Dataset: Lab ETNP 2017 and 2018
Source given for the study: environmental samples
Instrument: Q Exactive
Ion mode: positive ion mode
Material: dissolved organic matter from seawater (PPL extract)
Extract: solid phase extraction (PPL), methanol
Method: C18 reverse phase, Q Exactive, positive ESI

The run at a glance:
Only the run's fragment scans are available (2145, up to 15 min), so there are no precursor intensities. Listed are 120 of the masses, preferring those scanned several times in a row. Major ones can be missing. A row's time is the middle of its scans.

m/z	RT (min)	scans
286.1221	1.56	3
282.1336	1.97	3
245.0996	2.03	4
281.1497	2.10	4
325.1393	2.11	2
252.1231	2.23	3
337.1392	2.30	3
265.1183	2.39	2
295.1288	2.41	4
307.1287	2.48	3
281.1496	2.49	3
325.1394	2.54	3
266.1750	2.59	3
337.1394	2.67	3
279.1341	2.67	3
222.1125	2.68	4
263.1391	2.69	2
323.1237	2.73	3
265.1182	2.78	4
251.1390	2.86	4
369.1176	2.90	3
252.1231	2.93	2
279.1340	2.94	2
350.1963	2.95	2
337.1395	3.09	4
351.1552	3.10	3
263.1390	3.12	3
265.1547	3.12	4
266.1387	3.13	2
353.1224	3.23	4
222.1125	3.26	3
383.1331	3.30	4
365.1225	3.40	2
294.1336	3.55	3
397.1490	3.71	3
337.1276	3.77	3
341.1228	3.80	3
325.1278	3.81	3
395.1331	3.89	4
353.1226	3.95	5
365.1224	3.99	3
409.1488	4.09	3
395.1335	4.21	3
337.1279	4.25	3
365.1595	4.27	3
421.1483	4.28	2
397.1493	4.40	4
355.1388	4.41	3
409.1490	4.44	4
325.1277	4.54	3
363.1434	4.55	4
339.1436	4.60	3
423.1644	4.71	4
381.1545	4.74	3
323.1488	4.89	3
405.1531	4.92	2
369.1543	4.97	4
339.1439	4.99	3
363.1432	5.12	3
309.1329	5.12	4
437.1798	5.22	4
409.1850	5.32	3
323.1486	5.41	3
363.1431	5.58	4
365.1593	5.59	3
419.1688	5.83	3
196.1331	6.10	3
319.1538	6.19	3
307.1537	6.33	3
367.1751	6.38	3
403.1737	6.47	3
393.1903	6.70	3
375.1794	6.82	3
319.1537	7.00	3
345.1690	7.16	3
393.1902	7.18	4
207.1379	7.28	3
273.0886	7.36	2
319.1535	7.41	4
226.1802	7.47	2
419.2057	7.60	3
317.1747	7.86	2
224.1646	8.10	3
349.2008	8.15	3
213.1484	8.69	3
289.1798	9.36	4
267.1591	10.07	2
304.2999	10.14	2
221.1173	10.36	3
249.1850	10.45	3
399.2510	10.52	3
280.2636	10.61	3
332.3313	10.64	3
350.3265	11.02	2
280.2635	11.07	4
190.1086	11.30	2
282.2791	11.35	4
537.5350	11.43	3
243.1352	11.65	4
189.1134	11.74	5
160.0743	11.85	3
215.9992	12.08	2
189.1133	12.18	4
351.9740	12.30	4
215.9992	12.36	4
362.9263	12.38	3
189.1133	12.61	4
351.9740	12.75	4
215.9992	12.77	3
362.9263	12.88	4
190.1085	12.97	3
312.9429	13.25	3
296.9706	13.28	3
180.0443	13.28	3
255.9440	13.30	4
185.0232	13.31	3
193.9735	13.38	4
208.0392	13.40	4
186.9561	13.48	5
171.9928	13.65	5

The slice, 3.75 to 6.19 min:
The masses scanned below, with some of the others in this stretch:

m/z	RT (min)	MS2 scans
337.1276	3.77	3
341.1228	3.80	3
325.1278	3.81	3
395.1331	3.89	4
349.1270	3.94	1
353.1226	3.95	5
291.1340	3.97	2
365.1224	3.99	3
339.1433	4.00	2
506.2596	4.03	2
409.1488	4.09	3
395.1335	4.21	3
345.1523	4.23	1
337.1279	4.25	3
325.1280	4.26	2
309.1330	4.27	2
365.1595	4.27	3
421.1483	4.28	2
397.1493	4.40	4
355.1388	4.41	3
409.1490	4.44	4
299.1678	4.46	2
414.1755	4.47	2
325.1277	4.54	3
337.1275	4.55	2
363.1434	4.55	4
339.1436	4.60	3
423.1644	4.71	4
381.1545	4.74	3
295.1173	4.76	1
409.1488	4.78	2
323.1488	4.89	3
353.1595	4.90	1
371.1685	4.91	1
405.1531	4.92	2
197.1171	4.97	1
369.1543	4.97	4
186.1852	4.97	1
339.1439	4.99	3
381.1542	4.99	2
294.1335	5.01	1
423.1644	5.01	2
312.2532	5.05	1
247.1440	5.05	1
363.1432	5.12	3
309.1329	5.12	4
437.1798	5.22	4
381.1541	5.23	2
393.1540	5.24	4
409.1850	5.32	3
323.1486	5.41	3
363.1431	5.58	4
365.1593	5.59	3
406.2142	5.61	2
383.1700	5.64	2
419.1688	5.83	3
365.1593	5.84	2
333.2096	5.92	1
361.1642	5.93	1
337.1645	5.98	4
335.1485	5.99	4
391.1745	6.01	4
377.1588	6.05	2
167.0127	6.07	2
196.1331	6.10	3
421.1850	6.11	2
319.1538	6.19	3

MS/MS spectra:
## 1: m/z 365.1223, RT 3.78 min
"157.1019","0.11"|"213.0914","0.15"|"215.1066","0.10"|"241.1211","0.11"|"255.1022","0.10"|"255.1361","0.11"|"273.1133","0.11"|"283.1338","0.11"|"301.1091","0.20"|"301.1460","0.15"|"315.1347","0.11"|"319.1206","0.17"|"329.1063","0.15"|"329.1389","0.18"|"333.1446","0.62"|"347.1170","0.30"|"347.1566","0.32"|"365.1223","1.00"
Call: Ion formula C18H21O8+; adduct and structure open. This scan alone may not settle the call.

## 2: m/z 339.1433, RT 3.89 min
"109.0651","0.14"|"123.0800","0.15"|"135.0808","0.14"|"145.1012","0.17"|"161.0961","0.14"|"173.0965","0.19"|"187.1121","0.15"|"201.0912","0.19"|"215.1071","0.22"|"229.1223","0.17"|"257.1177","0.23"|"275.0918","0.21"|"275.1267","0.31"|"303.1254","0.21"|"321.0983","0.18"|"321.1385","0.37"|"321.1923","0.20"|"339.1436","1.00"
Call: C17H23O7+; most likely C17H22O7 as [M+H]+. No structure assigned. (p = 0.88).
Peak assignments:
- m/z 109.0651 C7H9O+
- m/z 123.0800 C8H11O+
- m/z 135.0808 C9H11O+
- m/z 161.0961 C11H13O+
- m/z 173.0965 C12H13O+
- m/z 187.1121 C13H15O+
- m/z 201.0912 C13H13O2+
- m/z 215.1071 C14H15O2+
- m/z 229.1223 C15H17O2+
- m/z 257.1177 C16H17O3+
- m/z 275.0918 C15H15O5+
- m/z 339.1436 C17H23O7+ precursor

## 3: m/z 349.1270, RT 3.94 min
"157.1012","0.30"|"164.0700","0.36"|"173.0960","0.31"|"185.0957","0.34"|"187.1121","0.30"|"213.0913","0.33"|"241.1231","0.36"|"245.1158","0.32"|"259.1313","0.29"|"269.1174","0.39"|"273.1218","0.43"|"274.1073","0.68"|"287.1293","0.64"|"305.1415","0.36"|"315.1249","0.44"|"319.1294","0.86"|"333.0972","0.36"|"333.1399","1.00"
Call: Ion formula C18H21O7+; adduct and structure open. (p = 0.98).
Peak assignments:
- m/z 157.1012 C12H13+
- m/z 173.0960 C12H13O+
- m/z 185.0957 C13H13O+
- m/z 187.1121 C13H15O+
- m/z 213.0913 C14H13O2+
- m/z 241.1231 C16H17O2+
- m/z 269.1174 C17H17O3+ loss of CH4O4
- m/z 333.0972 C17H17O7+ loss of CH4

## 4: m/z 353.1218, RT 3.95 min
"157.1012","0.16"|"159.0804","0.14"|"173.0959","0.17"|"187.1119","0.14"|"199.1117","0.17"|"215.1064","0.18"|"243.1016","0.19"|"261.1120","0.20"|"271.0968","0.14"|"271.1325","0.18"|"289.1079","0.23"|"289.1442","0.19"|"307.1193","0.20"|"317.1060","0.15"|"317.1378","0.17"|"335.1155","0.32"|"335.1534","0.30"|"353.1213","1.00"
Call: Likely calcium adduct ion: CaC15H25N2O3S+. (p = 0.66)

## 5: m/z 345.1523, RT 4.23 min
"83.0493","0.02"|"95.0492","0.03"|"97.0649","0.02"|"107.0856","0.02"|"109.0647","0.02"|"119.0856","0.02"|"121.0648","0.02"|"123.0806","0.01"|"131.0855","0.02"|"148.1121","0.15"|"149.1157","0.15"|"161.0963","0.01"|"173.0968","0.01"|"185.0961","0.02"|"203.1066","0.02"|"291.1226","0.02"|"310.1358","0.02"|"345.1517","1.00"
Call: Tentative composition C14H26NaO8+. This ion alone may not settle the call.

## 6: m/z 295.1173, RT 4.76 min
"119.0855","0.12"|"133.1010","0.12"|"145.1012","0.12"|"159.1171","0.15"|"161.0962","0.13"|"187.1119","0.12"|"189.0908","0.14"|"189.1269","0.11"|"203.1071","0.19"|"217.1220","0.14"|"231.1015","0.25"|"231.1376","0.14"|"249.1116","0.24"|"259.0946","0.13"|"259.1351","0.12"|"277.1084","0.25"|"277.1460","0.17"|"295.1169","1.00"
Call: C15H19O6+; most likely C15H18O6 as [M+H]+. No structure assigned. (p = 0.81).
Peak assignments:
- m/z 119.0855 C9H11+
- m/z 159.1171 C12H15+
- m/z 161.0962 C11H13O+
- m/z 187.1119 C13H15O+
- m/z 189.0908 C12H13O2+
- m/z 189.1269 C13H17O+
- m/z 203.1071 C13H15O2+ loss of C2H4O4
- m/z 217.1220 C14H17O2+ loss of CH2O4
- m/z 231.1015 C14H15O3+ loss of CH2O2 + H2O
- m/z 249.1116 C14H17O4+ loss of CH2O2
- m/z 295.1169 C15H19O6+ precursor

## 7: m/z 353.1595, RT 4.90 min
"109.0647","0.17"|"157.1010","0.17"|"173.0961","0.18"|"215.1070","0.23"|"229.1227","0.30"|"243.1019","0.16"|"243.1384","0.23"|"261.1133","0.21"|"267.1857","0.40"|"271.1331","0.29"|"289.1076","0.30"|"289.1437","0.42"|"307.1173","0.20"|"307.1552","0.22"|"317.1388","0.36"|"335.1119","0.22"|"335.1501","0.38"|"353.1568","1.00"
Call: C18H25O7+; most likely C18H24O7 as [M+H]+. No structure assigned. (p = 0.94).
Peak assignments:
- m/z 109.0647 C7H9O+
- m/z 157.1010 C12H13+
- m/z 173.0961 C12H13O+
- m/z 215.1070 C14H15O2+
- m/z 229.1227 C15H17O2+
- m/z 243.1019 C15H15O3+
- m/z 243.1384 C16H19O2+
- m/z 261.1133 C15H17O4+ loss of C3H8O3
- m/z 271.1331 C17H19O3+
- m/z 289.1076 C16H17O5+
- m/z 289.1437 C17H21O4+ loss of CH2O2 + H2O
- m/z 307.1173 C16H19O6+ loss of C2H6O
- m/z 317.1388 C18H21O5+ loss of 2 H2O
- m/z 335.1501 C18H23O6+ loss of H2O
- m/z 353.1568 C18H25O7+ precursor

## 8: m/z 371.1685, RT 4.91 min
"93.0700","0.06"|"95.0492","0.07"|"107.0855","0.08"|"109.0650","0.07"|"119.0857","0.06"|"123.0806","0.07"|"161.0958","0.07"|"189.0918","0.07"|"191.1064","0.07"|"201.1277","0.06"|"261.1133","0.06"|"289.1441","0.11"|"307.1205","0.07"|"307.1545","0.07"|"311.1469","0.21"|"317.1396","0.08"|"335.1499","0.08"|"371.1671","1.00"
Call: Precursor loses C2H4O2 to 311.1469, C6H12O6 to 191.1064. Small ions: 161.0958 C11H13O+, 123.0806 C8H11O+, 119.0857 C9H11+, 109.0650 C7H9O+, 107.0855 C8H11+, 95.0492 C6H7O+, 93.0700 C7H9+.

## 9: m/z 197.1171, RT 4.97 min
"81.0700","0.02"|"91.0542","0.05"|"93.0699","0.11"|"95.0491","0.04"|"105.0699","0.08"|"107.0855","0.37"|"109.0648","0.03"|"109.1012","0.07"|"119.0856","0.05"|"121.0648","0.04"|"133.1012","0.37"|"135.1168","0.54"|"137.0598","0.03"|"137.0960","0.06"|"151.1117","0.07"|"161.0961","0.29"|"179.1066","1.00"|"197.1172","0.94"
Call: C11H16O3, seen as [M+H]+. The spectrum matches Loliolide, CC1(C)CC(O)CC2(C)OC(=O)C=C12 (MSI level 2).
Peak assignments:
- m/z 81.0700 C6H9+
- m/z 91.0542 C7H7+
- m/z 93.0699 C7H9+
- m/z 95.0491 C6H7O+
- m/z 105.0699 C8H9+ loss of C3H8O3
- m/z 107.0855 C8H11+ loss of C3H6O3
- m/z 109.0648 C7H9O+ loss of C4H8O2
- m/z 109.1012 C8H13+ loss of C3H4O3
- m/z 119.0856 C9H11+ loss of C2H6O3
- m/z 121.0648 C8H9O+ loss of C3H8O2
- m/z 135.1168 C10H15+ loss of CH2O3
- m/z 137.0598 C8H9O2+ loss of C3H8O
- m/z 137.0960 C9H13O+ loss of C2H4O2
- m/z 151.1117 C10H15O+ loss of CH2O2
- m/z 161.0961 C11H13O+ loss of 2 H2O
- m/z 179.1066 C11H15O2+ loss of H2O
- m/z 197.1172 C11H17O3+ precursor

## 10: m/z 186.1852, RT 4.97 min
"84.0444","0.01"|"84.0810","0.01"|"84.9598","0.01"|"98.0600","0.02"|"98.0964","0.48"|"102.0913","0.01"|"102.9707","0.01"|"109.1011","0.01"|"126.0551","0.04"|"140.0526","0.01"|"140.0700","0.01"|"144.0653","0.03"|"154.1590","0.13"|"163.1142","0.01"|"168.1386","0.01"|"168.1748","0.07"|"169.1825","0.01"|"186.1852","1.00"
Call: C11H24NO+; most likely C11H23NO as [M+H]+. No structure assigned. (p = 0.95).
Ranked candidates for C11H23NO [M+H]+:
- 0.29 1-hexyl-1-oxidopiperidin-1-ium, CCCCCC[N+]1([O-])CCCCC1
- 0.71 none of these
Peak assignments:
- m/z 98.0964 C6H12N+ loss of C5H12O
- m/z 154.1590 C10H20N+ loss of CH4O
- m/z 168.1748 C11H22N+ loss of H2O
- m/z 186.1852 C11H24NO+ precursor

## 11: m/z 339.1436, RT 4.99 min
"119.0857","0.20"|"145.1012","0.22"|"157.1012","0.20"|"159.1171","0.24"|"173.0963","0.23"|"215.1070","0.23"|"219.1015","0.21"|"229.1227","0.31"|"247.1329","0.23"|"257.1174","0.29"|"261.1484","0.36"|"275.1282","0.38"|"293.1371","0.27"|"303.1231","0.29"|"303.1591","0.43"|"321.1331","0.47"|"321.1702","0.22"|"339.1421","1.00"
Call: C17H23O7+; most likely C17H22O7 as [M+H]+. No structure assigned. (p = 0.93).
Peak assignments:
- m/z 119.0857 C9H11+
- m/z 157.1012 C12H13+
- m/z 159.1171 C12H15+
- m/z 173.0963 C12H13O+
- m/z 215.1070 C14H15O2+
- m/z 219.1015 C13H15O3+
- m/z 229.1227 C15H17O2+
- m/z 247.1329 C15H19O3+ loss of C2H4O4
- m/z 257.1174 C16H17O3+
- m/z 261.1484 C16H21O3+ loss of CH2O4
- m/z 275.1282 C16H19O4+ loss of CH2O2 + H2O
- m/z 303.1231 C17H19O5+ loss of 2 H2O
- m/z 321.1331 C17H21O6+ loss of H2O
- m/z 339.1421 C17H23O7+ precursor

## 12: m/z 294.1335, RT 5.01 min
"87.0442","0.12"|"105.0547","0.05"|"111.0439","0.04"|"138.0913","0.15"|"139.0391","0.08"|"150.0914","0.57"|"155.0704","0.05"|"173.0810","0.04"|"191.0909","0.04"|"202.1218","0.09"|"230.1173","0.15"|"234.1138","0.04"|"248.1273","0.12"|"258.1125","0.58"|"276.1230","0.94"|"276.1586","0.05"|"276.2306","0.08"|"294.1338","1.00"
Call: C15H20NO5+; most likely C15H19NO5 as [M+H]+. No structure assigned. (p = 0.82).
Peak assignments:
- m/z 87.0442 C4H7O2+
- m/z 105.0547 C4H9O3+
- m/z 138.0913 C8H12NO+
- m/z 139.0391 C7H7O3+
- m/z 150.0914 C9H12NO+
- m/z 155.0704 C8H11O3+
- m/z 173.0810 C8H13O4+
- m/z 202.1218 C13H16NO+ loss of C2H4O4
- m/z 230.1173 C14H16NO2+ loss of CH2O2 + H2O
- m/z 248.1273 C14H18NO3+ loss of CH2O2
- m/z 258.1125 C15H16NO3+ loss of 2 H2O
- m/z 276.1230 C15H18NO4+ loss of H2O
- m/z 294.1338 C15H20NO5+ precursor

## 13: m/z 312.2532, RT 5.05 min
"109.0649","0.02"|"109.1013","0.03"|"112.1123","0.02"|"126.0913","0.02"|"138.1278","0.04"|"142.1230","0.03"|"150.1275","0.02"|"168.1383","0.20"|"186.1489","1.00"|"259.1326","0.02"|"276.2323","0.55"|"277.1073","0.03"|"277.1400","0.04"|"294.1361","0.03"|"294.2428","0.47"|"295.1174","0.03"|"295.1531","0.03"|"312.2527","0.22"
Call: C18H34NO3+; most likely C18H33NO3 as [M+H]+. No structure assigned. (p = 0.86).
Peak assignments:
- m/z 138.1278 C9H16N+
- m/z 168.1383 C10H18NO+
- m/z 186.1489 C10H20NO2+
- m/z 276.2323 C18H30NO+ loss of 2 H2O
- m/z 294.2428 C18H32NO2+ loss of H2O
- m/z 312.2527 C18H34NO3+ precursor

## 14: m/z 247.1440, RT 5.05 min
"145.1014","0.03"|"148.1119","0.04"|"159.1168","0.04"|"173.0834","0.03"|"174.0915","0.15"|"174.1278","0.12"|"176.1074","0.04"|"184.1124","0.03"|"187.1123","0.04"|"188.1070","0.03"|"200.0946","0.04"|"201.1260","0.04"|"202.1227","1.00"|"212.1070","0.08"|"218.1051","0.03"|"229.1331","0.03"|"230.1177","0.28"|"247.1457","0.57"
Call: Ion formula C14H19N2O2+; adduct and structure open. (p = 1.00).
Peak assignments:
- m/z 159.1168 C12H15+ loss of C2H4N2O2
- m/z 174.0915 C11H12NO+ loss of C3H7NO
- m/z 174.1278 C12H16N+ loss of C2H3NO2
- m/z 187.1123 C13H15O+ loss of CH4N2O
- m/z 202.1227 C13H16NO+ loss of CH3NO
- m/z 212.1070 C14H14NO+ loss of H2O + NH3
- m/z 230.1177 C14H16NO2+ loss of NH3
- m/z 247.1457 C14H19N2O2+ precursor

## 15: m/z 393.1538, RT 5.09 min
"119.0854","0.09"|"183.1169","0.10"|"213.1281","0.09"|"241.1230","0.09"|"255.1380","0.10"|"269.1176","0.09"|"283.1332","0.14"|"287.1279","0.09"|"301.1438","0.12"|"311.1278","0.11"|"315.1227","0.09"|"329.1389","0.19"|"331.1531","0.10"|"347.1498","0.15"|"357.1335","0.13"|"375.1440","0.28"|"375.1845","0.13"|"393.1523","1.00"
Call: Ion formula C20H25O8+; adduct and structure open. (p = 1.00).
Peak assignments:
- m/z 119.0854 C9H11+
- m/z 183.1169 C14H15+
- m/z 213.1281 C15H17O+
- m/z 241.1230 C16H17O2+
- m/z 255.1380 C17H19O2+
- m/z 269.1176 C17H17O3+
- m/z 283.1332 C18H19O3+
- m/z 287.1279 C17H19O4+
- m/z 301.1438 C18H21O4+ loss of C2H4O4
- m/z 311.1278 C19H19O4+
- m/z 315.1227 C18H19O5+ loss of C2H6O3
- m/z 329.1389 C19H21O5+ loss of CH2O2 + H2O
- m/z 347.1498 C19H23O6+ loss of CH2O2
- m/z 357.1335 C20H21O6+ loss of 2 H2O
- m/z 375.1440 C20H23O7+ loss of H2O
- m/z 393.1523 C20H25O8+ precursor

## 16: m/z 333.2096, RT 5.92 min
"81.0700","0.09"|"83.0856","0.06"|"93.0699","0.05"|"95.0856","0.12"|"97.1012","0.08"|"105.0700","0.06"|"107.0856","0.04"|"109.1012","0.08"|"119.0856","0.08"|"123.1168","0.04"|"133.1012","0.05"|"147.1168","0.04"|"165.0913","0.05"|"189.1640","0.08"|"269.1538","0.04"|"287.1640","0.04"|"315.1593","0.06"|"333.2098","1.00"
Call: Best formula C17H32O4S as [M+H]+; not identified further.
Peak assignments:
- m/z 81.0700 C6H9+
- m/z 83.0856 C6H11+
- m/z 93.0699 C7H9+
- m/z 95.0856 C7H11+
- m/z 97.1012 C7H13+
- m/z 105.0700 C8H9+
- m/z 107.0856 C8H11+
- m/z 109.1012 C8H13+
- m/z 119.0856 C9H11+
- m/z 123.1168 C9H15+
- m/z 147.1168 C11H15+
- m/z 165.0913 C10H13O2+
- m/z 189.1640 C14H21+
- m/z 333.2098 C17H33O4S+ precursor

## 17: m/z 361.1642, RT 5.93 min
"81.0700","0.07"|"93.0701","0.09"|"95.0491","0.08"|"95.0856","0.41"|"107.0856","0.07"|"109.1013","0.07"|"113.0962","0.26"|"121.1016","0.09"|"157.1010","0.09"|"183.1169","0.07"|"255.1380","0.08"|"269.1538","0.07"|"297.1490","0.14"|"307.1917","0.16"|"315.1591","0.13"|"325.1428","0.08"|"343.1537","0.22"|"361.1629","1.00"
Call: Ion formula C20H25O6+; adduct and structure open. (p = 1.00).
Peak assignments:
- m/z 81.0700 C6H9+
- m/z 93.0701 C7H9+
- m/z 95.0491 C6H7O+
- m/z 95.0856 C7H11+
- m/z 107.0856 C8H11+
- m/z 109.1013 C8H13+
- m/z 113.0962 C7H13O+
- m/z 121.1016 C9H13+
- m/z 157.1010 C12H13+
- m/z 183.1169 C14H15+
- m/z 255.1380 C17H19O2+
- m/z 269.1538 C18H21O2+ loss of C2H4O4
- m/z 297.1490 C19H21O3+ loss of CH2O2 + H2O
- m/z 315.1591 C19H23O4+ loss of CH2O2
- m/z 325.1428 C20H21O4+ loss of 2 H2O
- m/z 343.1537 C20H23O5+ loss of H2O
- m/z 361.1629 C20H25O6+ precursor

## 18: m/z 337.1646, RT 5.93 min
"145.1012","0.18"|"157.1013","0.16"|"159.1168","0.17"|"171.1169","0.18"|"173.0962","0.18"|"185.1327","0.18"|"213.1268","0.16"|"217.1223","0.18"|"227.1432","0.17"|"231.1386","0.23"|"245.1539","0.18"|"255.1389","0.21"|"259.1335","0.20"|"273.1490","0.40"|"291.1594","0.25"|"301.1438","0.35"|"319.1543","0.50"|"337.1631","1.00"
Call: C18H25O6+; most likely C18H24O6 as [M+H]+. No structure assigned. (p = 0.95).
Peak assignments:
- m/z 157.1013 C12H13+
- m/z 159.1168 C12H15+
- m/z 171.1169 C13H15+
- m/z 173.0962 C12H13O+
- m/z 185.1327 C14H17+
- m/z 213.1268 C15H17O+
- m/z 217.1223 C14H17O2+
- m/z 227.1432 C16H19O+
- m/z 231.1386 C15H19O2+
- m/z 245.1539 C16H21O2+ loss of C2H4O4
- m/z 255.1389 C17H19O2+
- m/z 259.1335 C16H19O3+ loss of C2H6O3
- m/z 273.1490 C17H21O3+ loss of CH2O2 + H2O
- m/z 291.1594 C17H23O4+ loss of CH2O2
- m/z 301.1438 C18H21O4+ loss of 2 H2O
- m/z 319.1543 C18H23O5+ loss of H2O
- m/z 337.1631 C18H25O6+ precursor

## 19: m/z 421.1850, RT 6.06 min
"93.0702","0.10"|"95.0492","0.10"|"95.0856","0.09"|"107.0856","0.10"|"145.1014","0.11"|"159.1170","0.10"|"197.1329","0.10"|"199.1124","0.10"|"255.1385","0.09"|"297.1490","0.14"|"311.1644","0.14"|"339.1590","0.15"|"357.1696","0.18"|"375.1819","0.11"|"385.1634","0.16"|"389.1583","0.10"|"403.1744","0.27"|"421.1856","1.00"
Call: Tentative composition C22H29O8+. (p = 0.60).
Peak assignments:
- m/z 93.0702 C7H9+
- m/z 95.0492 C6H7O+
- m/z 95.0856 C7H11+
- m/z 107.0856 C8H11+
- m/z 159.1170 C12H15+
- m/z 197.1329 C15H17+
- m/z 199.1124 C14H15O+
- m/z 255.1385 C17H19O2+
- m/z 297.1490 C19H21O3+
- m/z 311.1644 C20H23O3+
- m/z 339.1590 C21H23O4+
- m/z 357.1696 C21H25O5+ loss of CH2O2 + H2O
- m/z 403.1744 C22H27O7+ loss of H2O
- m/z 421.1856 C22H29O8+ precursor

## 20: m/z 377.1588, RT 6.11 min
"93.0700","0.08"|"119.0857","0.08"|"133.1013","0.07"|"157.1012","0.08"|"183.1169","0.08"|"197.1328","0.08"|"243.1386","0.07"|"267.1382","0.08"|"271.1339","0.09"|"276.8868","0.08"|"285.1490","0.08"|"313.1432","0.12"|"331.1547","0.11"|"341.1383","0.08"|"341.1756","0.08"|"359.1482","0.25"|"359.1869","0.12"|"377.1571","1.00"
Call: Precursor loses H2O to 359.1482, 2 H2O to 341.1383, CH2O2 to 331.1547, CH2O2 + H2O to 313.1432. Small ions: 157.1012 C12H13+, 119.0857 C9H11+, 93.0700 C7H9+.

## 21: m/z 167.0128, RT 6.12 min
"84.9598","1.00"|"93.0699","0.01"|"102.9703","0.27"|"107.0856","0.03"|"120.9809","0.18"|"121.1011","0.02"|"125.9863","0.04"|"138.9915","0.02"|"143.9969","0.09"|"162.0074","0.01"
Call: Likely inorganic or metal-containing ion. (p = 0.80)

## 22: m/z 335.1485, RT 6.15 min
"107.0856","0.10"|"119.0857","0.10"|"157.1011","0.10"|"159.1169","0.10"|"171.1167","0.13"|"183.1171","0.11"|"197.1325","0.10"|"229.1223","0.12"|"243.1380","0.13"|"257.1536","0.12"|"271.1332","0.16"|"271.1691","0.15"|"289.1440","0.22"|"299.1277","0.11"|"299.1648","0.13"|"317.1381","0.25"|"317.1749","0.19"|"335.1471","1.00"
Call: C18H23O6+; most likely C18H22O6 as [M+H]+. No structure assigned. (p = 0.73).
Peak assignments:
- m/z 107.0856 C8H11+
- m/z 119.0857 C9H11+
- m/z 157.1011 C12H13+
- m/z 159.1169 C12H15+
- m/z 171.1167 C13H15+
- m/z 183.1171 C14H15+
- m/z 197.1325 C15H17+
- m/z 229.1223 C15H17O2+
- m/z 243.1380 C16H19O2+ loss of C2H4O4
- m/z 257.1536 C17H21O2+ loss of CH2O4
- m/z 271.1332 C17H19O3+ loss of CH2O2 + H2O
- m/z 289.1440 C17H21O4+ loss of CH2O2
- m/z 299.1277 C18H19O4+ loss of 2 H2O
- m/z 317.1381 C18H21O5+ loss of H2O
- m/z 335.1471 C18H23O6+ precursor

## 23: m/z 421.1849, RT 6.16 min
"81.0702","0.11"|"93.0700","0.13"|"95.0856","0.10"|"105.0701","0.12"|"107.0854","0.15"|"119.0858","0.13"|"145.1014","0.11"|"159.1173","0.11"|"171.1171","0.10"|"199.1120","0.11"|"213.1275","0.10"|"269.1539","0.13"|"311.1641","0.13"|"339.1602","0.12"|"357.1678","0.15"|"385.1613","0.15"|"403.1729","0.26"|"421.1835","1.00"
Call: C22H29O8+; most likely C22H28O8 as [M+H]+. No structure assigned. This scan alone may not settle the call. (p = 0.79).
Peak assignments:
- m/z 81.0702 C6H9+
- m/z 93.0700 C7H9+
- m/z 95.0856 C7H11+
- m/z 105.0701 C8H9+
- m/z 107.0854 C8H11+
- m/z 119.0858 C9H11+
- m/z 159.1173 C12H15+
- m/z 171.1171 C13H15+
- m/z 199.1120 C14H15O+
- m/z 213.1275 C15H17O+
- m/z 269.1539 C18H21O2+
- m/z 311.1641 C20H23O3+
- m/z 339.1602 C21H23O4+
- m/z 421.1835 C22H29O8+ precursor

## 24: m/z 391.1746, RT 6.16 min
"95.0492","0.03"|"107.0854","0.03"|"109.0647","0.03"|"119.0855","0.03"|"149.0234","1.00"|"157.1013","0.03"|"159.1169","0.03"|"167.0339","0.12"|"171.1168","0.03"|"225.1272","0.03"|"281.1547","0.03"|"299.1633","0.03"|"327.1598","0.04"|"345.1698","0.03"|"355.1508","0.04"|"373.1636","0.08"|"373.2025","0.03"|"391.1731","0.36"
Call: C21H27O7+; most likely C21H26O7 as [M+H]+. No structure assigned. (p = 0.81).
Peak assignments:
- m/z 149.0234 C8H5O3+
- m/z 167.0339 C8H7O4+
- m/z 391.1731 C21H27O7+ precursor

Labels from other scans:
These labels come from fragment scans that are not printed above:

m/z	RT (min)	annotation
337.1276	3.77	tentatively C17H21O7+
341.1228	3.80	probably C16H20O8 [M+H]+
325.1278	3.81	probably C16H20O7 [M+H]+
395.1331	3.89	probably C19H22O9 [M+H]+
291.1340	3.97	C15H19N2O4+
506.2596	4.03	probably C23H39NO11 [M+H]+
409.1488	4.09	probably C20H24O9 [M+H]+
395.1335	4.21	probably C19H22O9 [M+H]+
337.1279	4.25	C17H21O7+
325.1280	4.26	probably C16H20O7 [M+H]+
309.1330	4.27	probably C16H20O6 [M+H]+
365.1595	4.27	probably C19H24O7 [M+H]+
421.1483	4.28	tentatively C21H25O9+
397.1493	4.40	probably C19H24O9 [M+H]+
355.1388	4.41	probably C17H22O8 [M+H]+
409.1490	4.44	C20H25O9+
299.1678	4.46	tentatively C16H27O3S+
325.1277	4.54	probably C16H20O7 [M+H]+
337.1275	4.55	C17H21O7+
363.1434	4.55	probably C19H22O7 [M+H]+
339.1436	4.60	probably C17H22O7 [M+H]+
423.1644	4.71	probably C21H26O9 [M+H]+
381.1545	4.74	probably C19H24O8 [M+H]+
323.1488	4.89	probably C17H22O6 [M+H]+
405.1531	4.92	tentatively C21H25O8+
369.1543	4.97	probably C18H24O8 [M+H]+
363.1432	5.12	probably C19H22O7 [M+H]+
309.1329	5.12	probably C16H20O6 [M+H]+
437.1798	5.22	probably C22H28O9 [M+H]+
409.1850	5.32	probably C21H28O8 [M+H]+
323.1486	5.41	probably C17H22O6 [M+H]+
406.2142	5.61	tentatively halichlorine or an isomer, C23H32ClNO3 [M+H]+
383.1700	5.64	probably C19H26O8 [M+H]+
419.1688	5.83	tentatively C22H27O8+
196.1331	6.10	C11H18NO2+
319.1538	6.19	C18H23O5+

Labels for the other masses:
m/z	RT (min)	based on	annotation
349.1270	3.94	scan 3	C18H21O7+
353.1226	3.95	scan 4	probably a calcium adduct ion
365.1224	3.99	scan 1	probably C18H21O8+
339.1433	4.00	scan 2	probably C17H22O7 [M+H]+
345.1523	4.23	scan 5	tentatively C14H26NaO8+
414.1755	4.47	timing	probably [M+NH4]+ of the molecule that gives 397.1493 (C19H24O9)
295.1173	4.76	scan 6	probably C15H18O6 [M+H]+
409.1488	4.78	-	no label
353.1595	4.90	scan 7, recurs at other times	probably C18H24O7 [M+H]+ (perhaps background, or a peak's tail)
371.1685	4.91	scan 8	no label
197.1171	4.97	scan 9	putatively Loliolide, C11H16O3 [M+H]+
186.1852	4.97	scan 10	probably C11H23NO [M+H]+
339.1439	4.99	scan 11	probably C17H22O7 [M+H]+
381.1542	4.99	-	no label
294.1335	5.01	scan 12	probably C15H19NO5 [M+H]+
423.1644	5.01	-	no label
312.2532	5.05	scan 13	probably C18H33NO3 [M+H]+
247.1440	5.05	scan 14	C14H19N2O2+
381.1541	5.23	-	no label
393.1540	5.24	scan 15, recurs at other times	C20H25O8+ (perhaps background, or a peak's tail)
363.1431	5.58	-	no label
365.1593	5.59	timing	probably [M+H-H2O]+ of the molecule that gives 383.1700 (C19H26O8)
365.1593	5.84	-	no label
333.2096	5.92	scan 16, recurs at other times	probably C17H32O4S [M+H]+ (perhaps background, or a peak's tail)
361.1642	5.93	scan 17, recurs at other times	C20H25O6+ (perhaps background, or a peak's tail)
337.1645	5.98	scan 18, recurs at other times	probably C18H24O6 [M+H]+ (perhaps background, or a peak's tail)
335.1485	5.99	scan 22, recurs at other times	probably C18H22O6 [M+H]+ (perhaps background, or a peak's tail)
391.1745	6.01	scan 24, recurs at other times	probably C21H26O7 [M+H]+ (perhaps background, or a peak's tail)
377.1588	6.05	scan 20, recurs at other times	no label (perhaps background, or a peak's tail)
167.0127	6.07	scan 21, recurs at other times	probably an inorganic or metal-containing ion (perhaps background, or a peak's tail)
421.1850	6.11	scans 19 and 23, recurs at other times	probably C22H28O8 [M+H]+ (perhaps background, or a peak's tail)

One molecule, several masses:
- At 4.40 min, 2 masses probably come from one molecule, C19H24O9: 397.1493 [M+H]+ and 414.1755 [M+NH4]+.
- At 5.64 min, 2 masses probably come from one molecule, C19H26O8: 383.1700 [M+H]+ and 365.1593 [M+H-H2O]+.